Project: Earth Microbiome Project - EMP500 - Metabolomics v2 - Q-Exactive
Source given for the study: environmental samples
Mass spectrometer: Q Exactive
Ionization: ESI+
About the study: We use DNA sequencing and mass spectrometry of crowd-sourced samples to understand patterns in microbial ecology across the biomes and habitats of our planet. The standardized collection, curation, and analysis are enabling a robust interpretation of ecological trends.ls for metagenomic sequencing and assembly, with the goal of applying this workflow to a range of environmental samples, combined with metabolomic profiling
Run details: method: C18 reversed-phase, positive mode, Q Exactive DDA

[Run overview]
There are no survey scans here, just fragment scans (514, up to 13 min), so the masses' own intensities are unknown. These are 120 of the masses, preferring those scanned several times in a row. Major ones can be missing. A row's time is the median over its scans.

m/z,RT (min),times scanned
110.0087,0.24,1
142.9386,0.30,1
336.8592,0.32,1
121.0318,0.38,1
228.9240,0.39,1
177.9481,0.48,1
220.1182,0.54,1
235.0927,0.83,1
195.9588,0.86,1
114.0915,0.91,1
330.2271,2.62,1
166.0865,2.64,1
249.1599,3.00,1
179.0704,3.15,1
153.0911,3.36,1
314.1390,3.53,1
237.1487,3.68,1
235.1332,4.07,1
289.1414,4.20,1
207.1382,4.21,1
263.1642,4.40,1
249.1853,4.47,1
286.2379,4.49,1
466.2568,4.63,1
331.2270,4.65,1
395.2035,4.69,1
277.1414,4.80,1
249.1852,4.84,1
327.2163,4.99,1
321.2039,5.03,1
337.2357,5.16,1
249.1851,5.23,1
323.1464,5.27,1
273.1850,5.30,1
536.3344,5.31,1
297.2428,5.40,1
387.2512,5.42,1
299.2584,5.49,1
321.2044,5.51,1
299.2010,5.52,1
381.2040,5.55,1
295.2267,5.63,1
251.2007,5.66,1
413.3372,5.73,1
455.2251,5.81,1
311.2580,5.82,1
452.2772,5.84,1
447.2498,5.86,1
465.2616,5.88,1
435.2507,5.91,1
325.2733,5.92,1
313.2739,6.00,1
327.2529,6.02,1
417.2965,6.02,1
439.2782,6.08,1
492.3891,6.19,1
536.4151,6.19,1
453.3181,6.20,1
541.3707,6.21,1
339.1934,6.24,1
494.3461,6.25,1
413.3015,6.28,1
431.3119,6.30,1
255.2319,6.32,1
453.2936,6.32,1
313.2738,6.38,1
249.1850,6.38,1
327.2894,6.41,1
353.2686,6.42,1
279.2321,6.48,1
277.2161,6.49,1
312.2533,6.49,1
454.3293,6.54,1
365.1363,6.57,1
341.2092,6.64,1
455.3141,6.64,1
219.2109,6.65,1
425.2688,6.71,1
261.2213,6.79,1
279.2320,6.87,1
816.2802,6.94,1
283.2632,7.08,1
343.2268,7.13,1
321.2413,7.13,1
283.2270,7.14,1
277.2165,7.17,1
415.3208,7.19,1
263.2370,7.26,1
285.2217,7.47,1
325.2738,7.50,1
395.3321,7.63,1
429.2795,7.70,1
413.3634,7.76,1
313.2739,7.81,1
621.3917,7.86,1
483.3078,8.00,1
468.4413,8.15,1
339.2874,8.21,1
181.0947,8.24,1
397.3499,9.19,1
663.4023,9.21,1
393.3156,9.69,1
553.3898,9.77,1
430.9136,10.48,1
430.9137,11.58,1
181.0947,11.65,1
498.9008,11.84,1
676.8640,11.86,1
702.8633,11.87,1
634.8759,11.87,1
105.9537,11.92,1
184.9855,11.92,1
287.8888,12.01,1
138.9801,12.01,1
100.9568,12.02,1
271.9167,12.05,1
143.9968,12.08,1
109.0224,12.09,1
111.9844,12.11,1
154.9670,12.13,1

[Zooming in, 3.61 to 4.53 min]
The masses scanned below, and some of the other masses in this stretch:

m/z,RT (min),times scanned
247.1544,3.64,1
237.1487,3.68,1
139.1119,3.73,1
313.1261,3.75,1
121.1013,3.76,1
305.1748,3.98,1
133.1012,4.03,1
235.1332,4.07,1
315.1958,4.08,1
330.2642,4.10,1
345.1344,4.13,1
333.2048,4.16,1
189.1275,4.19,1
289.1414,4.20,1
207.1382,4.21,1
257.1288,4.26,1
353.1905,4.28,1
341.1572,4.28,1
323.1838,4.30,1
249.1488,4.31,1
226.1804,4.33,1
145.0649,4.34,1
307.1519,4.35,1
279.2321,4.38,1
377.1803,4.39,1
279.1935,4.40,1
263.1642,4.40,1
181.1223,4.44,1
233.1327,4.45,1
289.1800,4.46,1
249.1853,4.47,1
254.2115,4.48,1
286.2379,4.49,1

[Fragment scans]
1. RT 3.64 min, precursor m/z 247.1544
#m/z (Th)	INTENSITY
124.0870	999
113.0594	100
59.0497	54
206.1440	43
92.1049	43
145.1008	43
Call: Fragments with one fitting formula: 124.0870 C6H10N3+, 113.0594 C6H9O2+, 59.0497 C3H7O+.

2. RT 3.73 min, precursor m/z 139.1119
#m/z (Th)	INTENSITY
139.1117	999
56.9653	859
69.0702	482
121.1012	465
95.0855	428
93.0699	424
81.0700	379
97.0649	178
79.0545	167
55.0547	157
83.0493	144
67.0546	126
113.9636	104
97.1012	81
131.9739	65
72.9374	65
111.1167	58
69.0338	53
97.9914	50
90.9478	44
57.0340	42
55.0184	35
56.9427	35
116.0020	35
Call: Composition C9H15O+; not identified further.
Possible structures (probability):
Trans,cis-2,6-Nonadienal, CCC=CCCC=CC=O as [M+H]+ (0.10)
4-Hydroxynonenal, CCCCCC(O)C=CC=O as [M+H-H2O]+ (0.05)
2-prop-2-enylcyclohexan-1-one, C=CCC1CCCCC1=O as [M+H]+ (0.03)
none of these (0.82)

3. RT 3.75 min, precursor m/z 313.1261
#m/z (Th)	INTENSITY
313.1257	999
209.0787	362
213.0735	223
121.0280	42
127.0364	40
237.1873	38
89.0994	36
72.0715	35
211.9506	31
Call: [M+Na]+ of C13H22O7; best candidate, uncertain: COC(=O)CC(C)OC(=O)CC(C)OC(=O)CC(C)O.
Possible structures for C13H22O7 [M+Na]+ (probability):
COC(=O)CC(C)OC(=O)CC(C)OC(=O)CC(C)O (0.59)
none of these (0.41)

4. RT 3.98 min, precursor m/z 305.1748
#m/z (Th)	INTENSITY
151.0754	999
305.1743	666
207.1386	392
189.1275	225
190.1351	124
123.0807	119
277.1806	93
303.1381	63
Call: Composition C18H25O4+; not identified further.

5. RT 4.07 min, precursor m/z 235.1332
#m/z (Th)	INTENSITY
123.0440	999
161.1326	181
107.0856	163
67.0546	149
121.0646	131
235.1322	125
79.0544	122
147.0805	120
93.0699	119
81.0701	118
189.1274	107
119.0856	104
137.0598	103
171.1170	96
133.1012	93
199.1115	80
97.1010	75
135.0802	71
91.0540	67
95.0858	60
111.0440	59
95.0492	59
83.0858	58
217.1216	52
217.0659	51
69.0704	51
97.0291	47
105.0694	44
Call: Composition C14H19O3+; not identified further.

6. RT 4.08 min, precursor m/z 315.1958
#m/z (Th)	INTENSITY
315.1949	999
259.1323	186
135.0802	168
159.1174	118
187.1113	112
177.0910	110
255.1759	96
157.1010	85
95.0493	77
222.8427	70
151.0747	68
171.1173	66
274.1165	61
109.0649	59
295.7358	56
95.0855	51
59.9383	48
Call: Likely 4-Oxoretinoic acid, CC(C=CC1=C(C)C(=O)CCC1(C)C)=CC=CC(C)=CC(=O)O (C20H26O3, [M+H]+).
Possible structures for C20H26O3 [M+H]+ (probability):
4-Oxoretinoic acid, CC(C=CC1=C(C)C(=O)CCC1(C)C)=CC=CC(C)=CC(=O)O (0.78)
none of these (0.22)

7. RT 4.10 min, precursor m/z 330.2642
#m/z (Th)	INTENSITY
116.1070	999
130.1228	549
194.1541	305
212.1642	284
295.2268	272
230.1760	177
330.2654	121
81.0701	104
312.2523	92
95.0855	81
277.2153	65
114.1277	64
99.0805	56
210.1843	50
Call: Composition C18H36NO4+; not identified further.

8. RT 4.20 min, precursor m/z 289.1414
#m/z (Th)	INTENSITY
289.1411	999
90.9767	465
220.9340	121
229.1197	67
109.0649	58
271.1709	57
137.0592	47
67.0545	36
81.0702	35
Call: Best ion formula, uncertain: C15H22NaO4+. A better scan would help confirm this.

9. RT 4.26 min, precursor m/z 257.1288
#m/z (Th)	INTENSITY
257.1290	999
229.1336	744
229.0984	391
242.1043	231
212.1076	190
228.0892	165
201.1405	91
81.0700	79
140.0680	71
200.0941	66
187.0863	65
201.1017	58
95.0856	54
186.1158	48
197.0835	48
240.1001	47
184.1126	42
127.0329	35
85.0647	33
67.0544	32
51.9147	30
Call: Composition C15H17N2O2+; not identified further.

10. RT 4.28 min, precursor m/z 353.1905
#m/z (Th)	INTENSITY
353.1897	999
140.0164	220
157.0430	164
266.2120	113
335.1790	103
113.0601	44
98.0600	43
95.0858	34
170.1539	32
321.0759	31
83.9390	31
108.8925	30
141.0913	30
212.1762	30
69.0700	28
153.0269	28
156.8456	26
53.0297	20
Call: Tentative formulas, best first: C18H29N2O3S+ 0.44. Precursor loses H2O to 335.1790. Fragments with one fitting formula: 170.1539 C10H20NO+, 141.0913 C8H13O2+, 113.0601 C6H9O2+, 98.0600 C5H8NO+, 95.0858 C7H11+.

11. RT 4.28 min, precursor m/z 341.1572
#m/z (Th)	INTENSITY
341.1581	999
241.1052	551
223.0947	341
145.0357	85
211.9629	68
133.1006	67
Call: Best ion formula, uncertain: C15H26NaO7+.

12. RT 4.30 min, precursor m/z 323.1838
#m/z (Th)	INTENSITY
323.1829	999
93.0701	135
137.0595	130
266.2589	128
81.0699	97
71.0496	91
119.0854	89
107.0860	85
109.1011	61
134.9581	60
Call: Best ion formula, uncertain: C16H28NaO5+. This ion alone may not settle the call.

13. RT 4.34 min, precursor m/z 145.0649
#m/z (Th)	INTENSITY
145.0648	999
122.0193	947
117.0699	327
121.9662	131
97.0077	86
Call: Best ion formula, uncertain: C10H9O+. This ion alone may not settle the call.

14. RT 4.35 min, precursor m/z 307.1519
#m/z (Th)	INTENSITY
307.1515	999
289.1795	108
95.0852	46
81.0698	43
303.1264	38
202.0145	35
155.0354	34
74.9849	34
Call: Best ion formula, uncertain: C15H24NaO5+. A better scan would help confirm this.

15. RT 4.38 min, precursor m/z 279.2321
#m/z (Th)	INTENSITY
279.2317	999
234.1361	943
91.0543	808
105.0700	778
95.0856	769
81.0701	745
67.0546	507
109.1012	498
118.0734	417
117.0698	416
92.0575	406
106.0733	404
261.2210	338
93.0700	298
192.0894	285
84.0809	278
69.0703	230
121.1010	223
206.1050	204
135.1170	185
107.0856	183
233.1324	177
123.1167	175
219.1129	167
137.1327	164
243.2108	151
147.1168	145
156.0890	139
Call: Precursor loses H2O to 261.2210, 2 H2O to 243.2108. Fragments with one fitting formula: 105.0700 C8H9+, 95.0856 C7H11+, 91.0543 C7H7+, 81.0701 C6H9+, 67.0546 C5H7+. Possible markers: 91.0543 (benzyl or tropylium).

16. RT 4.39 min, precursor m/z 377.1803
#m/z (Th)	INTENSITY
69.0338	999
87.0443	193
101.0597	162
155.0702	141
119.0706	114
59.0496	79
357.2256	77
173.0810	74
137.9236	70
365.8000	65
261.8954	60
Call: C17H29O9+; most likely C17H28O9 as [M+H]+. No structure assigned.
Possible structures for C17H28O9 [M+H]+ (probability):
COC(=O)CC(C)OC(=O)CC(C)OC(=O)CC(C)OC(=O)CC(C)O (in silico) (0.15)
COC(C)CC(=O)OC(C)CC(=O)OC(C)CC(=O)OC(C)CC(=O)O (in silico) (0.03)
none of these (0.82)

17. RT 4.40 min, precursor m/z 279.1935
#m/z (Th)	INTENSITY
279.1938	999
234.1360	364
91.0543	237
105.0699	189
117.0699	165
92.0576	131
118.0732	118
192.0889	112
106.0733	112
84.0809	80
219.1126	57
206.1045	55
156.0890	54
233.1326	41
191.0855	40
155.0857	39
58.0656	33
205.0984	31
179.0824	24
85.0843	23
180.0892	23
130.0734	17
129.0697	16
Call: Composition C20H24N+; not identified further. What was isolated is the M+1 isotope of that ion.

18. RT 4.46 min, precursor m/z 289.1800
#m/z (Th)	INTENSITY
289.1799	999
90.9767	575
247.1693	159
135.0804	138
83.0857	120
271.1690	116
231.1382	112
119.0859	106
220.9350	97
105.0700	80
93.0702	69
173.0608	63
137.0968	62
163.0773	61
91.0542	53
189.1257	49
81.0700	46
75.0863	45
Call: Composition C18H25O3+; not identified further.

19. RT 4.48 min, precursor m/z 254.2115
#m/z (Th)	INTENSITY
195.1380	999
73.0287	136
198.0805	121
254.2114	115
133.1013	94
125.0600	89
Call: Best ion formula, uncertain: C15H28NO2+.

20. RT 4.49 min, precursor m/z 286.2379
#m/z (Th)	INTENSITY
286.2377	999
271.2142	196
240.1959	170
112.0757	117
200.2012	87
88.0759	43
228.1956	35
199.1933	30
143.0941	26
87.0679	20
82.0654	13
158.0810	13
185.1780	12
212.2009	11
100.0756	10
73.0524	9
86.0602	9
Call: Best ion formula, uncertain: C16H32NO3+.

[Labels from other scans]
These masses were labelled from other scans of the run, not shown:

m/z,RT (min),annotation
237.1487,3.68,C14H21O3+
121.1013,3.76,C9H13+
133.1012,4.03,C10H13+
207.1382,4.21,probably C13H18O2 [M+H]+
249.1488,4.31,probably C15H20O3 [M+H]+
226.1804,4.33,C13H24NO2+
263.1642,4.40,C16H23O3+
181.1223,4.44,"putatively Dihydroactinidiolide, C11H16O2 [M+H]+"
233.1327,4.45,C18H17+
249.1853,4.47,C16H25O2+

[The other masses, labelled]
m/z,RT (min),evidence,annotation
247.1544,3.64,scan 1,not assigned
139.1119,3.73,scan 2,C9H15O+
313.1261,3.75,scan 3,"tentatively COC(=O)CC(C)OC(=O)CC(C)OC(=O)CC(C)O, C13H22O7 [M+Na]+"
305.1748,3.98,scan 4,C18H25O4+
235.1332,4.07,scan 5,C14H19O3+
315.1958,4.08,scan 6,"likely 4-Oxoretinoic acid, C20H26O3 [M+H]+"
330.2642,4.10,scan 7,C18H36NO4+
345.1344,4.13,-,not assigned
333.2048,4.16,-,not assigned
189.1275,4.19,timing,probably [M+H-H2O]+ of the molecule that gives 207.1382 (C13H18O2)
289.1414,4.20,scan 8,tentatively C15H22NaO4+
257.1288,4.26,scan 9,C15H17N2O2+
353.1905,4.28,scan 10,not assigned
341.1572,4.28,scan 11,tentatively C15H26NaO7+
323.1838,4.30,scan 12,tentatively C16H28NaO5+
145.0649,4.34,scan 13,tentatively C10H9O+
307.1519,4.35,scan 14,tentatively C15H24NaO5+
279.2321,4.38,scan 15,not assigned
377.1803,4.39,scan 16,probably C17H28O9 [M+H]+
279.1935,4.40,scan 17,perhaps an isotope peak of C20H24N+
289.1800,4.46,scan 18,C18H25O3+
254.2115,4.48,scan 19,tentatively C15H28NO2+
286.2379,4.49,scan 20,tentatively C16H32NO3+

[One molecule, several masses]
- At 4.21 min, 2 masses probably come from one molecule, C13H18O2: 207.1382 [M+H]+ and 189.1275 [M+H-H2O]+.